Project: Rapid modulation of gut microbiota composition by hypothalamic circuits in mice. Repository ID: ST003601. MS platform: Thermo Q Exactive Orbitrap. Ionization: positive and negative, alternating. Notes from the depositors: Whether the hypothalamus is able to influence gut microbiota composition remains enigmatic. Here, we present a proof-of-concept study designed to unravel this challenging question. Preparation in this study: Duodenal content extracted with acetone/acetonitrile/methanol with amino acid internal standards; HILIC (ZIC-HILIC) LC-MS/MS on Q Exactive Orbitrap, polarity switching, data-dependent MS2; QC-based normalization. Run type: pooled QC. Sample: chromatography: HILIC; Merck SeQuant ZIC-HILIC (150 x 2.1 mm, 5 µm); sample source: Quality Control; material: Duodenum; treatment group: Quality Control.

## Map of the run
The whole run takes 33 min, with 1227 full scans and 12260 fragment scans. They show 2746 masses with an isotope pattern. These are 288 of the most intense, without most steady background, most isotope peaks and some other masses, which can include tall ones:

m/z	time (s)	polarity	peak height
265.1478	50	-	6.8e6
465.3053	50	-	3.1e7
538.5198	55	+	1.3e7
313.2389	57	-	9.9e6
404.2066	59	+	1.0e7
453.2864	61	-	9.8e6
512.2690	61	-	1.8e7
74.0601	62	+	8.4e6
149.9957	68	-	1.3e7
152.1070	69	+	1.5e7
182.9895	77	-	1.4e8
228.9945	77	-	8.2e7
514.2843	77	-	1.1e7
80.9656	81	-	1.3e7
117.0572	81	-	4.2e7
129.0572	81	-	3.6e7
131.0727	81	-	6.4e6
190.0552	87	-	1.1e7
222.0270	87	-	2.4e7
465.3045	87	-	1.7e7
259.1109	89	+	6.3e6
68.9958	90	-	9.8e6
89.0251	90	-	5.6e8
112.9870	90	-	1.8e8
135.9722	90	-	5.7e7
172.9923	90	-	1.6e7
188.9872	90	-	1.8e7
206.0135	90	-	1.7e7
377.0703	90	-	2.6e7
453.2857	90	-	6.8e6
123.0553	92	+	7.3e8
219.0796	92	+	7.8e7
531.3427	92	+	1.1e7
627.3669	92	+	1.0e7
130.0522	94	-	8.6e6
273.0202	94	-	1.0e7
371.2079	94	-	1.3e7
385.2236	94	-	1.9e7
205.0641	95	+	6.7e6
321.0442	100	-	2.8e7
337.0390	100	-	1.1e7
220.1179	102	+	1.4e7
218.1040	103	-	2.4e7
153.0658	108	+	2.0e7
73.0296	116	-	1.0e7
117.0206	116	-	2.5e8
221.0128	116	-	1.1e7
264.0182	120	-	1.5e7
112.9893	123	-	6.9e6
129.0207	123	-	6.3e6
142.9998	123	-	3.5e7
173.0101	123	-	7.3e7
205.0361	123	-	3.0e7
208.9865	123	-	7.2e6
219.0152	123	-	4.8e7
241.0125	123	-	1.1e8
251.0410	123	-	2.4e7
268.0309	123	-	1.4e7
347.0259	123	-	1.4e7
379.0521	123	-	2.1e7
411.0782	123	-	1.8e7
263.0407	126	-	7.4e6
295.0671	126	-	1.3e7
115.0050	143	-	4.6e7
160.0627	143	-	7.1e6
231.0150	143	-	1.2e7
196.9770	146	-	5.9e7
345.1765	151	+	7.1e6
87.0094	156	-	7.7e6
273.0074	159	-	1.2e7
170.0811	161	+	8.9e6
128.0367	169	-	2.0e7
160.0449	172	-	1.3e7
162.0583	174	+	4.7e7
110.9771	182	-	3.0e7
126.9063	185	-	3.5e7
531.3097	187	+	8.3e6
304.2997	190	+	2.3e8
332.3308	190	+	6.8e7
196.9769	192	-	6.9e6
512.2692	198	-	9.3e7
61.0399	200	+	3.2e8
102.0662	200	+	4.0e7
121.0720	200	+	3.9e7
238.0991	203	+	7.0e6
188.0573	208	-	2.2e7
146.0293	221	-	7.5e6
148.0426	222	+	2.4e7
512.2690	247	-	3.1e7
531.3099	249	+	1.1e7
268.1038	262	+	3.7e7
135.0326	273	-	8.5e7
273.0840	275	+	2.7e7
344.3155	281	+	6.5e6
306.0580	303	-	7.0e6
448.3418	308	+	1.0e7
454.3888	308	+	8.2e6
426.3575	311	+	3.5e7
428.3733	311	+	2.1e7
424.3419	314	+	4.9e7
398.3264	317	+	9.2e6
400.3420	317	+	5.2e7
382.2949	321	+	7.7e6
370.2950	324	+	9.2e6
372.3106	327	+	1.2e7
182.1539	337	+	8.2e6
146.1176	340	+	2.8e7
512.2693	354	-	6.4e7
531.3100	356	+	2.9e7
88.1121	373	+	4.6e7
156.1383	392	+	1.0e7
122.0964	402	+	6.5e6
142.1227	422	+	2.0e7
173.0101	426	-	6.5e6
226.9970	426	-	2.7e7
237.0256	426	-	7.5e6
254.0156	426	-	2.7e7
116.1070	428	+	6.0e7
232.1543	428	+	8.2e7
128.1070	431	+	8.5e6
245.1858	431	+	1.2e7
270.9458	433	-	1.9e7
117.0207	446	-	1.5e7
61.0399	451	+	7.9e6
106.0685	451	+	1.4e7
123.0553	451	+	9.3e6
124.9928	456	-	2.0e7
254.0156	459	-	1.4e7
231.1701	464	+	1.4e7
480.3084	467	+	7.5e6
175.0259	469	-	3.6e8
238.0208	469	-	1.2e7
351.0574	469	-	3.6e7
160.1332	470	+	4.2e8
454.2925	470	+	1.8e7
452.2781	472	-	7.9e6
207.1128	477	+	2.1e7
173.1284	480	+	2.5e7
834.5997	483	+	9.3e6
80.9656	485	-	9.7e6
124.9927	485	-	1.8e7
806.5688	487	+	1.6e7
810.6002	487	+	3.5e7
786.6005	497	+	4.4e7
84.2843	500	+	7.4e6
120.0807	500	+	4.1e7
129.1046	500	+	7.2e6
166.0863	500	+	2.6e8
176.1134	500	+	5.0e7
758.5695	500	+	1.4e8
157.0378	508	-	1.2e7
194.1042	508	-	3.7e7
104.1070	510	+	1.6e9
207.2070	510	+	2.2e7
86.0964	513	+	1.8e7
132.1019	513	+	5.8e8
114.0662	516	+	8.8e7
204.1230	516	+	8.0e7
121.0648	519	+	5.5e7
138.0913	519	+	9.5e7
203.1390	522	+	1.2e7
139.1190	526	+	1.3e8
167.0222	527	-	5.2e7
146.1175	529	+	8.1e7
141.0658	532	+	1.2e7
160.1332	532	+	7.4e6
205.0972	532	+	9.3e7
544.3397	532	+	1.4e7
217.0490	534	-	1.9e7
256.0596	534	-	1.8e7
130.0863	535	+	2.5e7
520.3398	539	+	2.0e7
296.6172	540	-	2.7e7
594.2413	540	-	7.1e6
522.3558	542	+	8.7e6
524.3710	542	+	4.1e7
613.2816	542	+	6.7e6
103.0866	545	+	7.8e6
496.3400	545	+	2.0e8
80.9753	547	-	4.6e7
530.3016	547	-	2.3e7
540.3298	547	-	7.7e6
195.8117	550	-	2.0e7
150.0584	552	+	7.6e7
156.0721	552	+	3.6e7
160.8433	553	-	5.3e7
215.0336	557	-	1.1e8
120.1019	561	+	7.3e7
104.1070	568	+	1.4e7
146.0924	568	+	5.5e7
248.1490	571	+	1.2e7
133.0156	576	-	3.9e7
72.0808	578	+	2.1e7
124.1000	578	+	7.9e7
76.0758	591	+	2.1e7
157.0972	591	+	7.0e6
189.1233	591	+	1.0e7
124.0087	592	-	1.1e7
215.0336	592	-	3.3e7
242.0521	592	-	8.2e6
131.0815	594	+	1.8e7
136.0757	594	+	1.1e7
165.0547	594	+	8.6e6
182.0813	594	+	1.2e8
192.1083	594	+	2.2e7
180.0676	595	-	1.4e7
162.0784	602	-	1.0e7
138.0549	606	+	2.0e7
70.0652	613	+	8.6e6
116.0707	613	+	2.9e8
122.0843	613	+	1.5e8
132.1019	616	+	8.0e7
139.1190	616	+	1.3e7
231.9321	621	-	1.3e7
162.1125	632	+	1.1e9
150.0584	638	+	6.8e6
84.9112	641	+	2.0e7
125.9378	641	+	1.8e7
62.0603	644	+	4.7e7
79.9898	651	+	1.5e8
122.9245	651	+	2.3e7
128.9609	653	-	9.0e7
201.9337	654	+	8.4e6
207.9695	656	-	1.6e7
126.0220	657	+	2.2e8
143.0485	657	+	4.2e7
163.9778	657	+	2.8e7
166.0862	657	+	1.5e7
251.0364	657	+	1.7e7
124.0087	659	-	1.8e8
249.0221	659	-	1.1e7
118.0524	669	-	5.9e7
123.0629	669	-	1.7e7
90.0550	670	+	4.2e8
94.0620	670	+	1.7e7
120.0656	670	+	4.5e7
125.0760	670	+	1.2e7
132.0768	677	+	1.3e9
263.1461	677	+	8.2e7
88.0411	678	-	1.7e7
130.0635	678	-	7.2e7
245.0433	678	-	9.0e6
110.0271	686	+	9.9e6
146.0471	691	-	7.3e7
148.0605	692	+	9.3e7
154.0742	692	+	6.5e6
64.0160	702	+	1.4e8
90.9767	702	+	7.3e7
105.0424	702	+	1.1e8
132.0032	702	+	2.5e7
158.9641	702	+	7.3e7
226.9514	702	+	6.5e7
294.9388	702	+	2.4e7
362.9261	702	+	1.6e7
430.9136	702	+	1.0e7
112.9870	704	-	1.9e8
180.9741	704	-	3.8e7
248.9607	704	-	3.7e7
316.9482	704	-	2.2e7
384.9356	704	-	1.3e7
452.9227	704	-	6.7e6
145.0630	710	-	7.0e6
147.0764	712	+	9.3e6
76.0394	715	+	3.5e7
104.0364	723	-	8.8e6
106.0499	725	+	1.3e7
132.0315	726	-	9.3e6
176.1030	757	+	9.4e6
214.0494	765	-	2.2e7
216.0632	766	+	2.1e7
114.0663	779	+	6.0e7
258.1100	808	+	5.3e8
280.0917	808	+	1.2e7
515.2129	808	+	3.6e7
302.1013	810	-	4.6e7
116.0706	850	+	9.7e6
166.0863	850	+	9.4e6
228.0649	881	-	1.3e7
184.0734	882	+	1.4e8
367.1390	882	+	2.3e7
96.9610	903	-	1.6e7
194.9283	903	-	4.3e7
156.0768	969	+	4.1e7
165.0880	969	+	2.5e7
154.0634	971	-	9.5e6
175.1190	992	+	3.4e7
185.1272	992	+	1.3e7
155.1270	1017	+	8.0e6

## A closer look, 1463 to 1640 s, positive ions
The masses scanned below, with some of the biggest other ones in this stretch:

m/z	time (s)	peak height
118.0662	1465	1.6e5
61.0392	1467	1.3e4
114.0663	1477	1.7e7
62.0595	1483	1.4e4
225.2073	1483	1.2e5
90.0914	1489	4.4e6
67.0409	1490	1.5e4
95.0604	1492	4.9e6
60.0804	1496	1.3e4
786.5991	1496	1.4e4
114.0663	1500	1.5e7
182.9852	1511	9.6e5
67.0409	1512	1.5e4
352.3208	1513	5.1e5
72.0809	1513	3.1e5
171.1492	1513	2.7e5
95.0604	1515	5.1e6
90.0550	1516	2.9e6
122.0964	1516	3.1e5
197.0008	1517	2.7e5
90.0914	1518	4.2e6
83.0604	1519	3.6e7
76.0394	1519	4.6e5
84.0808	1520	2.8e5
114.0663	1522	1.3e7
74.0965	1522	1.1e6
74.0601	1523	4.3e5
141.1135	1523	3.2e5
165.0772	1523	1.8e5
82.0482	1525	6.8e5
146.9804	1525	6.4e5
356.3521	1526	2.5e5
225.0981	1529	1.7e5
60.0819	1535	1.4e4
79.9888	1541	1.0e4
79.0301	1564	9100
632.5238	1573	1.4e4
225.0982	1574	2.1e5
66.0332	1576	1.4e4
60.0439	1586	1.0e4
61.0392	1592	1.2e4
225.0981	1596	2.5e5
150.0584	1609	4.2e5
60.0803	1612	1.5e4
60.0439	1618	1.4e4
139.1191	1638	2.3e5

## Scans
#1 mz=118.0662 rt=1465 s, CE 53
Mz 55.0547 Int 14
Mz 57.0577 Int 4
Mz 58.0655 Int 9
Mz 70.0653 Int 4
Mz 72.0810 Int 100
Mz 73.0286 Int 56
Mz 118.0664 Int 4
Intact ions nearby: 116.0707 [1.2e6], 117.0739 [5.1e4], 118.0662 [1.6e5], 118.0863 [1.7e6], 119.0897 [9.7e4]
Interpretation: Formula: undetermined. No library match. The spectrum may be mixed.

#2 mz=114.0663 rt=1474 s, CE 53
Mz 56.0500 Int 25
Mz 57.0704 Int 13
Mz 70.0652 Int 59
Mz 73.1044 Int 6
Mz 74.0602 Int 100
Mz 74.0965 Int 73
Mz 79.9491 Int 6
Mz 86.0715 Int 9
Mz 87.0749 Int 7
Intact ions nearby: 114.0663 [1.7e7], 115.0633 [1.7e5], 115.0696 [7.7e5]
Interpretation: Ion formula C4H8N3O+; adduct and structure open. A better scan would help confirm this.

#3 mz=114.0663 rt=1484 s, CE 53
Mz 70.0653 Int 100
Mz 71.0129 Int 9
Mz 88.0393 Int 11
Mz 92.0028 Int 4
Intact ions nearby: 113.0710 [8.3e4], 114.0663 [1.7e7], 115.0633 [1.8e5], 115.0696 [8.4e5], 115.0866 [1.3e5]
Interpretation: C4H8N3O+; most likely C4H7N3O as [M+H]+. No structure assigned.

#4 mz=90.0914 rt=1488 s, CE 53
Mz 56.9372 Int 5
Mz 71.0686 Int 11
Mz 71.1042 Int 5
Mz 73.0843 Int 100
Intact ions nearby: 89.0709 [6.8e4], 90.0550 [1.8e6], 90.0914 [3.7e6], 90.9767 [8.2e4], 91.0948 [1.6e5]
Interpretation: Best ion formula, uncertain: C4H12NO+. A better scan would help confirm this. Some main peaks are unassigned, so the spectrum may be mixed.

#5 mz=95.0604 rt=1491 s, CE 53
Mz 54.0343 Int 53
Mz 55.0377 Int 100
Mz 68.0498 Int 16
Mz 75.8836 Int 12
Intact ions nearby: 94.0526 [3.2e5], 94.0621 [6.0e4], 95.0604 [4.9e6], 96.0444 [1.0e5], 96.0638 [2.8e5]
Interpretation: Ion formula C5H7N2+; adduct and structure open. Some main peaks are unassigned, so the spectrum may be mixed.

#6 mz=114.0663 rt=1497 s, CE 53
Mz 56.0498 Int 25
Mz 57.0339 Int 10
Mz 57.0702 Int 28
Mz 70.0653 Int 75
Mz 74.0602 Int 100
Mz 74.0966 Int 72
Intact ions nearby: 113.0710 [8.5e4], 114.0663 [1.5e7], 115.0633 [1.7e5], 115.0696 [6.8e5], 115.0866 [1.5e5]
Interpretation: Ion formula C4H8N3O+; adduct and structure open. A better scan would help confirm this.

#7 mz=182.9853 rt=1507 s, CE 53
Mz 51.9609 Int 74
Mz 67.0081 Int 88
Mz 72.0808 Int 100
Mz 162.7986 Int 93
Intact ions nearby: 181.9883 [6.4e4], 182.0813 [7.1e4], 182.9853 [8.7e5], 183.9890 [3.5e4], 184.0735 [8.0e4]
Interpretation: Reads as inorganic or metal-containing ion. A better scan would help confirm this. Estimated probability 0.78.

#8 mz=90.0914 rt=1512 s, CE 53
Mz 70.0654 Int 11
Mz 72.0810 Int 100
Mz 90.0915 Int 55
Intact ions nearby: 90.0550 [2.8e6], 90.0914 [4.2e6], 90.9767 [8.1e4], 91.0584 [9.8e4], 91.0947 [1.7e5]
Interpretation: Likely Dimethylethanolamine, CN(C)CCO (C4H11NO, [M+H]+). Estimated probability 0.77. Class: Organonitrogen compounds.
Ranked candidates for C4H11NO [M+H]+: Dimethylethanolamine, CN(C)CCO: 0.77 | not listed: 0.23
Assigned peaks: 72.0810: C4H10N+ (loss of H2O) | 90.0915: C4H12NO+ (precursor)

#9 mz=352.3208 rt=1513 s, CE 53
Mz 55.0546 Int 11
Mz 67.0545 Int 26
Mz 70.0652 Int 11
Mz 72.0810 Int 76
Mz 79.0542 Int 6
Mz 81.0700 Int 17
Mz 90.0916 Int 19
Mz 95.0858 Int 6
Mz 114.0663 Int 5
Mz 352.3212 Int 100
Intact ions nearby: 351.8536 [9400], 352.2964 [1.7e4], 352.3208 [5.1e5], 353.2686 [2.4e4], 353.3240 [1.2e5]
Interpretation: [M+H]+ of C22H41NO2; a weak lead is 2-(dimethylamino)ethyl (9Z,12Z)-octadeca-9,12-dienoate, CCCCCC=CCC=CCCCCCCCC(=O)OCCN(C)C or something close to it. Estimated probability 0.56. Class: Fatty Acyls.
Assigned peaks: 55.0546: C4H7+ | 67.0545: C5H7+ | 70.0652: C4H8N+ | 72.0810: C4H10N+ | 79.0542: C6H7+ | 81.0700: C6H9+ | 90.0916: C4H12NO+ | 95.0858: C7H11+ | 352.3212: C22H42NO2+ (precursor)

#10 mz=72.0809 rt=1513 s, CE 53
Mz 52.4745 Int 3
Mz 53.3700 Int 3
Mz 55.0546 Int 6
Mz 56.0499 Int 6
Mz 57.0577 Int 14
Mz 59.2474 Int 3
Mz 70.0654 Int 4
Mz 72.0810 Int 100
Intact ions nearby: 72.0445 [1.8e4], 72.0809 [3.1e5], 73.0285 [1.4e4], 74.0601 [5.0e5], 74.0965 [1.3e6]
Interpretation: Ion formula C4H10N+; adduct and structure open. Estimated probability 1.00.
Assigned peaks: 55.0546: C4H7+ (loss of NH3) | 56.0499: C3H6N+ (loss of CH4) | 72.0810: C4H10N+ (precursor)

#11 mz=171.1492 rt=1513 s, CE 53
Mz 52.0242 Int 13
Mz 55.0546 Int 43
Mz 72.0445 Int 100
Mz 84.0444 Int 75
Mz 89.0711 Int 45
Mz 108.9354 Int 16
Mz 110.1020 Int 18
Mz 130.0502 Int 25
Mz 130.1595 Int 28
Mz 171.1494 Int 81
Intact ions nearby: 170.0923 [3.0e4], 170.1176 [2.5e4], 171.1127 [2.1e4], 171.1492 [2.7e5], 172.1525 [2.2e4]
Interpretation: Tentatively 3-Cyclohexyl-1,1-dimethylurea, CN(C)C(=O)NC1CCCCC1 (C9H18N2O, [M+H]+). Estimated probability 0.59.
Ranked candidates for C9H18N2O [M+H]+: 3-Cyclohexyl-1,1-dimethylurea, CN(C)C(=O)NC1CCCCC1: 0.59 | N,N,4,4,6-pentamethyl-5,6-dihydro-1,3-oxazin-2-amine, CC1CC(C)(C)N=C(N(C)C)O1: 0.10 | not listed: 0.31
Assigned peaks: 55.0546: C4H7+ | 72.0445: C3H6NO+ (loss of C6H13N) | 84.0444: C4H6NO+ (loss of C5H13N) | 89.0711: C3H9N2O+ (loss of C6H10) | 171.1494: C9H19N2O+ (precursor)

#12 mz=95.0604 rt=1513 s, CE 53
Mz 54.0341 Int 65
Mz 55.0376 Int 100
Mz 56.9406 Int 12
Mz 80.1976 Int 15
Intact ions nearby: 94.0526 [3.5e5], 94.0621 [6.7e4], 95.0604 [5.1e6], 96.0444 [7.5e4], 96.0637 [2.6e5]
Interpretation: Best ion formula, uncertain: C5H7N2+. May be an in-source fragment. Some main peaks are unassigned, so the spectrum may be mixed.

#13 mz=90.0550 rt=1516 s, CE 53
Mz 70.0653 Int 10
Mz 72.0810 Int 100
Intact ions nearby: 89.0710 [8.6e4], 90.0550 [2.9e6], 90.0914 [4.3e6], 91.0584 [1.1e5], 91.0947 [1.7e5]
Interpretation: Ion formula C3H8NO2+; adduct and structure open. Some main peaks are unassigned, so the spectrum may be mixed. The spectrum may be mixed.

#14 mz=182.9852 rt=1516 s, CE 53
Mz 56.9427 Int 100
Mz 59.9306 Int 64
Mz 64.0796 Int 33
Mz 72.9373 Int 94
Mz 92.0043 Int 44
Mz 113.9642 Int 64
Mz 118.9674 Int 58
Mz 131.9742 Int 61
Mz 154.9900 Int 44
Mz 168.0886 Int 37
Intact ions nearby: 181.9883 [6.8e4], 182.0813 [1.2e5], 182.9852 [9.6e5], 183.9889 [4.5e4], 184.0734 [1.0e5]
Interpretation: Reads as inorganic or metal-containing ion. Estimated probability 0.80.

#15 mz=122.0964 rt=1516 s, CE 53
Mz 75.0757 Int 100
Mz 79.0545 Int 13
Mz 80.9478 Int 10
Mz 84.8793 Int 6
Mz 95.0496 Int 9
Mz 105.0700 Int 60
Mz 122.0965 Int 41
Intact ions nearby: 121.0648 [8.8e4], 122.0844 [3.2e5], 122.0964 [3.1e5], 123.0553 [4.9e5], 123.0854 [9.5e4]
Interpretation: Ion formula C8H12N+; adduct and structure open. The spectrum may be mixed.

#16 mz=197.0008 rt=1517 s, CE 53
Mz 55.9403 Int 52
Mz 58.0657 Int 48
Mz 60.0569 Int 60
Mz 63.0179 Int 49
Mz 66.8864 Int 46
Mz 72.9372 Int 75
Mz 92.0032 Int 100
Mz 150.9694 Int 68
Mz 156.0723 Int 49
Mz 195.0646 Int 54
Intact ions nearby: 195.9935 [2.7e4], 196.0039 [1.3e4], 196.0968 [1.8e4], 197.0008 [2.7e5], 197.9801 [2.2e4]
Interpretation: Reads as inorganic or metal-containing ion. A better scan would help confirm this. Estimated probability 0.78.

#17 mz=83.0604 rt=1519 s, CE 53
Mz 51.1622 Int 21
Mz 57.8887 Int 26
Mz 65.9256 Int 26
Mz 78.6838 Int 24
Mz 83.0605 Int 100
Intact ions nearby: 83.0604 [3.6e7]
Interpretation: Best ion formula, uncertain: C4H7N2+. A better scan would help confirm this.

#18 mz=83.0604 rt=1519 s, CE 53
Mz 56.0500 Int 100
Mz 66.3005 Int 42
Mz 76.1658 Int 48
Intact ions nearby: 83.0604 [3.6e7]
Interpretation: Ion formula C4H7N2+; adduct and structure open. A better scan would help confirm this. Estimated probability 0.98.
Ranked candidates for C4H6N2 [M+H]+: Fomepizole, Cc1cn[nH]c1: 0.13 | not listed: 0.87
Assigned peaks: 56.0500: C3H6N+ (loss of HCN)

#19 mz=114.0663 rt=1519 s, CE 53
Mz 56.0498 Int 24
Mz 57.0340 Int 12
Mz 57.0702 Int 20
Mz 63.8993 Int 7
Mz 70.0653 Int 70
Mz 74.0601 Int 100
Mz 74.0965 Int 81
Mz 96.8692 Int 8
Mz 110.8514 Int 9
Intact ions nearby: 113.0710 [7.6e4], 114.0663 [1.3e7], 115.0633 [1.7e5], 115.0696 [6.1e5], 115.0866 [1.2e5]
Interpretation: Ion formula C4H8N3O+; adduct and structure open. A better scan would help confirm this.

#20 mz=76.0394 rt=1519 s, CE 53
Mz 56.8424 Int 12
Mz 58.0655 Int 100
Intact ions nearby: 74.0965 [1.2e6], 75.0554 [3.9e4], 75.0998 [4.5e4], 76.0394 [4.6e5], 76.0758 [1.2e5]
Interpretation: Ion formula C2H6NO2+; adduct and structure open. A better scan would help confirm this. Some main peaks are unassigned, so the spectrum may be mixed.

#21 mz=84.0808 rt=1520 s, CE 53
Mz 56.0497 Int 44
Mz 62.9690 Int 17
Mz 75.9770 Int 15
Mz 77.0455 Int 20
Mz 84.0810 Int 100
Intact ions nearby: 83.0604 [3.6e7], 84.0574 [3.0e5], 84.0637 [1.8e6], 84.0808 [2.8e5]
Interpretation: C5H10N+; most likely C5H9N as [M+H]+. No structure assigned. The spectrum may be mixed.

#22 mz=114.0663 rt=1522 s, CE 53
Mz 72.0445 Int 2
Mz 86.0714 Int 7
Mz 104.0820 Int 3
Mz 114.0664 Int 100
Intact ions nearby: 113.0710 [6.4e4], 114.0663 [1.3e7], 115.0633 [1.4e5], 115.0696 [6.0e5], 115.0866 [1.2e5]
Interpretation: Likely Creatinine, CN1CC(=O)NC1=N (C4H7N3O, [M+H]+). Estimated probability 0.71.
Ranked candidates: Creatinine, CN1CC(=O)NC1=N as [M+H]+: 0.71 | Creatine, CN(CC(=O)O)C(=N)N as [M+H-H2O]+: 0.05 | not listed: 0.24
Assigned peaks: 72.0445: C3H6NO+ (loss of CH2N2) | 86.0714: C3H8N3+ (loss of CO) | 114.0664: C4H8N3O+ (precursor)

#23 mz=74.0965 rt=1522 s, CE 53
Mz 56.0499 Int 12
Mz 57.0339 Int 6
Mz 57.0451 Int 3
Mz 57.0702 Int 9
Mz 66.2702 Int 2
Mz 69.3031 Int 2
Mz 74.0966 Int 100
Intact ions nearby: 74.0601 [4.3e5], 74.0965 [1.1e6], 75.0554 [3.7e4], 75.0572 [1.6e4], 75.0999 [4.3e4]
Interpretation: Ion formula C4H12N+; adduct and structure open.

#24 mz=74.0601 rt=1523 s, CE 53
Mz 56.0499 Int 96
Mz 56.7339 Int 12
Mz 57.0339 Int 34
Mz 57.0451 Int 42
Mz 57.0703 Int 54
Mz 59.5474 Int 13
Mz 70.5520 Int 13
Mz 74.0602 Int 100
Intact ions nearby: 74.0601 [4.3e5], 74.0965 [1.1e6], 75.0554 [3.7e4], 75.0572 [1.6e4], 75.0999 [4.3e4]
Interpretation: C3H8NO+; most likely C3H7NO as [M+H]+. No structure assigned. The spectrum may be mixed.

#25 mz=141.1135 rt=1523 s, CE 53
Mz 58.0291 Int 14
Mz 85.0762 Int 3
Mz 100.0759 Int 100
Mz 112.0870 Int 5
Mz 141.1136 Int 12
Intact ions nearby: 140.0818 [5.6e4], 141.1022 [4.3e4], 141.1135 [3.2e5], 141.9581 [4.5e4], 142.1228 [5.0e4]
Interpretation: Best ion formula, uncertain: C6H13N4+.

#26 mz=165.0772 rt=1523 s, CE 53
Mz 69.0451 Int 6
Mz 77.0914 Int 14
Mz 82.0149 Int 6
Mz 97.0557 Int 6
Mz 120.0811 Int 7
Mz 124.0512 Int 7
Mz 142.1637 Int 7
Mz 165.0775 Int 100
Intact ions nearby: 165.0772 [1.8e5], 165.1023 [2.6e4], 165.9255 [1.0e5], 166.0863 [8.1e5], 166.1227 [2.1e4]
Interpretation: Ion formula C7H9N4O+; adduct and structure open. A better scan would help confirm this.

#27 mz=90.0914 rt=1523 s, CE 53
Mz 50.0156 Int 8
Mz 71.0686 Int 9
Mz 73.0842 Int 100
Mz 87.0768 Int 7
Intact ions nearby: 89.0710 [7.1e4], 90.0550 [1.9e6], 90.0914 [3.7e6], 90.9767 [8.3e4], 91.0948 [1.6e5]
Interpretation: Ion formula C4H12NO+; adduct and structure open. May be an in-source fragment. Some main peaks are unassigned, so the spectrum may be mixed.

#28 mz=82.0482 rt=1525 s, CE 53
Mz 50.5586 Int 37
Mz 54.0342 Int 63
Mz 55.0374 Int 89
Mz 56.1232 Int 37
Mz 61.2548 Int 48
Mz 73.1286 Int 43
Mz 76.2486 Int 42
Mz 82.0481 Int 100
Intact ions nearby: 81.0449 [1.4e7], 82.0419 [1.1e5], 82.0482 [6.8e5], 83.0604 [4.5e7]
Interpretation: Ion formula C4H5N2+; adduct and structure open. The selected precursor is its M+1 isotope peak.

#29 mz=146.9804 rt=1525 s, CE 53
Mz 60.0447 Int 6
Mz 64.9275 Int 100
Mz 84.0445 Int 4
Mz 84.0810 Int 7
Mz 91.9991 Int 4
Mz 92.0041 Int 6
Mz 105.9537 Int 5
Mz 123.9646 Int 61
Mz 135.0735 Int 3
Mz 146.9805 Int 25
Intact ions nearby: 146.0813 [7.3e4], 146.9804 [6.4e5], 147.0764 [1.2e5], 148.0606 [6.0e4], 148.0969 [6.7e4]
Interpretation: Reads as inorganic or metal-containing ion. Estimated probability 0.80.

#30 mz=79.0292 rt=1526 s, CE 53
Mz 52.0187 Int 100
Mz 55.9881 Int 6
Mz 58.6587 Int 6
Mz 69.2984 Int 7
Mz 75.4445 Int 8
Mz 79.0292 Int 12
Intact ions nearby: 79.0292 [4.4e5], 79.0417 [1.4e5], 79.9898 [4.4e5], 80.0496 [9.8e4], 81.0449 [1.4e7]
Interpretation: C4H3N2+; most likely C4H2N2 as [M+H]+. No structure assigned. A better scan would help confirm this. Estimated probability 0.78.
Assigned peaks: 52.0187: C3H2N+ (loss of HCN) | 79.0292: C4H3N2+ (precursor)

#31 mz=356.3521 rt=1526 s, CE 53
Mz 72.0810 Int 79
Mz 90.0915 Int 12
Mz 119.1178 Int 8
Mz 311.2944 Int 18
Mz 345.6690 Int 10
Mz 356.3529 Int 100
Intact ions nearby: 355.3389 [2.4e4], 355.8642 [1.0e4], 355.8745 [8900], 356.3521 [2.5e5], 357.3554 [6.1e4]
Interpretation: [M+H]+ of C22H45NO2; a weak lead is 2-(dimethylamino)ethyl octadecanoate, CCCCCCCCCCCCCCCCCC(=O)OCCN(C)C or something close to it. Estimated probability 0.55.
Assigned peaks: 72.0810: C4H10N+ | 90.0915: C4H12NO+ | 311.2944: C20H39O2+ (loss of C2H7N) | 356.3529: C22H46NO2+ (precursor)

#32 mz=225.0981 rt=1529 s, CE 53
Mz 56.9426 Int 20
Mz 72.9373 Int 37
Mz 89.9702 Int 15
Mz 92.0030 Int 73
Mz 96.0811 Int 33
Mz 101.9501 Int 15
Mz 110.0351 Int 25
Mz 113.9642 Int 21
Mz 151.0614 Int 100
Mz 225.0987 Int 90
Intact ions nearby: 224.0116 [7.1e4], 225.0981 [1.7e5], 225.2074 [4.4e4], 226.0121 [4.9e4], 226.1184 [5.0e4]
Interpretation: Best ion formula, uncertain: C9H13N4O3+. The call may need more than this one scan.

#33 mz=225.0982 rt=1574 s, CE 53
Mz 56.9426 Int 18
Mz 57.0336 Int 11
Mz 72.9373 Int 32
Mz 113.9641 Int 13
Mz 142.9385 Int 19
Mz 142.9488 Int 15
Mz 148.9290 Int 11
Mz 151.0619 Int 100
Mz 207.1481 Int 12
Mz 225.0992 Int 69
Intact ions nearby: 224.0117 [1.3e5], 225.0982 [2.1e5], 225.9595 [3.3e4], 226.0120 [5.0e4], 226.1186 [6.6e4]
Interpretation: C9H13N4O3+; most likely C9H12N4O3 as [M+H]+. No structure assigned.

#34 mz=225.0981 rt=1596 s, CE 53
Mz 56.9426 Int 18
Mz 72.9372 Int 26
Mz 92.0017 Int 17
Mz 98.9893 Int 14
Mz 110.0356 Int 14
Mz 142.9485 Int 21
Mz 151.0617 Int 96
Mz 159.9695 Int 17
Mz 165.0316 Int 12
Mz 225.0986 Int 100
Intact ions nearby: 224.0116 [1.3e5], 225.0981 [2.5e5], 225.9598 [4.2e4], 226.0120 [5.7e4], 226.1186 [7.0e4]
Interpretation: C9H13N4O3+; most likely C9H12N4O3 as [M+H]+. No structure assigned.

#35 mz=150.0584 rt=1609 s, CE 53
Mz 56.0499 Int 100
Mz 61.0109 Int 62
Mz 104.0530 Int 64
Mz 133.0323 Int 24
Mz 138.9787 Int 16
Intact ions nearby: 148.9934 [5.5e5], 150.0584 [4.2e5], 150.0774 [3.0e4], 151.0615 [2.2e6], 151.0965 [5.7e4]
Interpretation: Precursor loses NH3 to 133.0323, CH2O2 to 104.0530. By mass alone: 56.0499 C3H6N+. Formula: undetermined. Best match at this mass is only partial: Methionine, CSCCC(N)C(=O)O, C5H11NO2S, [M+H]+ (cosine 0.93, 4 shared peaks).

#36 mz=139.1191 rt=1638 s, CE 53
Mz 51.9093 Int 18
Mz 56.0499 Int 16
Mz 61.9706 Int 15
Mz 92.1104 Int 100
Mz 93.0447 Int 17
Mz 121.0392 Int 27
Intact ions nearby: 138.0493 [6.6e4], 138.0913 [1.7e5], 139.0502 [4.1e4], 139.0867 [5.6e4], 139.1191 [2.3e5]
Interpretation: Formula: undetermined. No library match.

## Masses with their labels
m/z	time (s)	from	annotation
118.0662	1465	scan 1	unknown
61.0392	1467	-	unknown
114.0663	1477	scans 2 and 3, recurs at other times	probably C4H7N3O [M+H]+ (perhaps background, or a peak's tail)
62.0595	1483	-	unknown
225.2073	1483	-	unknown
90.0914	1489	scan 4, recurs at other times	tentatively C4H12NO+ (the spectrum may be mixed) (perhaps background, or a peak's tail)
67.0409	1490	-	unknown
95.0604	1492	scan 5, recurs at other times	probably C5H7N2+ (the spectrum may be mixed) (perhaps background, or a peak's tail)
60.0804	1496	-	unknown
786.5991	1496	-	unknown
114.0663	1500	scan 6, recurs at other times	probably C4H8N3O+ (perhaps background, or a peak's tail)
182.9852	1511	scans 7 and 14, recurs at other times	probably an inorganic or metal-containing ion (perhaps background, or a peak's tail)
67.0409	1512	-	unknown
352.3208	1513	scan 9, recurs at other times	tentatively 2-(dimethylamino)ethyl (9Z,12Z)-octadeca-9,12-dienoate or an isomer, C22H41NO2 [M+H]+ (perhaps background, or a peak's tail)
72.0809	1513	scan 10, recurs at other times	C4H10N+ (perhaps background, or a peak's tail)
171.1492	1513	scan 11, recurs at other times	tentatively 3-Cyclohexyl-1,1-dimethylurea, C9H18N2O [M+H]+ (perhaps background, or a peak's tail)
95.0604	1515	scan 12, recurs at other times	tentatively C5H7N2+ (the spectrum may be mixed) (perhaps background, or a peak's tail)
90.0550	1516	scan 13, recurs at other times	probably C3H8NO2+ (the spectrum may be mixed) (perhaps background, or a peak's tail)
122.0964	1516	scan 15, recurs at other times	probably C8H12N+ (the spectrum may be mixed) (perhaps background, or a peak's tail)
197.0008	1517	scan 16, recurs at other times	probably an inorganic or metal-containing ion (perhaps background, or a peak's tail)
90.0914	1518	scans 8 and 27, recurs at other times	likely Dimethylethanolamine, C4H11NO [M+H]+ (perhaps background, or a peak's tail)
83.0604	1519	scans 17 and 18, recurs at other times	tentatively C4H7N2+ (perhaps background, or a peak's tail)
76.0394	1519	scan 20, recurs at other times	probably C2H6NO2+ (the spectrum may be mixed) (perhaps background, or a peak's tail)
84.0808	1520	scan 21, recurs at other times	probably C5H9N [M+H]+ (the spectrum may be mixed) (perhaps background, or a peak's tail)
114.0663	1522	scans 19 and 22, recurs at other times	likely Creatinine, C4H7N3O [M+H]+ (perhaps background, or a peak's tail)
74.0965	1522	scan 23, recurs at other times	probably C4H12N+ (perhaps background, or a peak's tail)
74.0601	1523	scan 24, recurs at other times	probably C3H7NO [M+H]+ (the spectrum may be mixed) (perhaps background, or a peak's tail)
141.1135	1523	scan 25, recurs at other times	tentatively C6H13N4+ (perhaps background, or a peak's tail)
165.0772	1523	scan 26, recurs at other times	probably C7H9N4O+ (perhaps background, or a peak's tail)
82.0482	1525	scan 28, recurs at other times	perhaps an isotope peak of C4H5N2+ (perhaps background, or a peak's tail)
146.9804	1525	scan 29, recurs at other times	probably an inorganic or metal-containing ion (perhaps background, or a peak's tail)
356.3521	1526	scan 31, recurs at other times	tentatively 2-(dimethylamino)ethyl octadecanoate or an isomer, C22H45NO2 [M+H]+ (perhaps background, or a peak's tail)
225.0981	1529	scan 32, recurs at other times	tentatively C9H13N4O3+ (perhaps background, or a peak's tail)
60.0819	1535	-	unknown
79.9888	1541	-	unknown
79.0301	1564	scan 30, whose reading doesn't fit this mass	unknown
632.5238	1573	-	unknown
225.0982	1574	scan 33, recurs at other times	probably C9H12N4O3 [M+H]+ (perhaps background, or a peak's tail)
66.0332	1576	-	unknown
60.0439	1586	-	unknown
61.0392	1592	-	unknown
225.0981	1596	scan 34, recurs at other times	probably C9H12N4O3 [M+H]+ (perhaps background, or a peak's tail)
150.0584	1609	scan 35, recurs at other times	unknown (perhaps background, or a peak's tail)
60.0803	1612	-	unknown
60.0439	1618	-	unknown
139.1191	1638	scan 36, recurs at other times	unknown (perhaps background, or a peak's tail)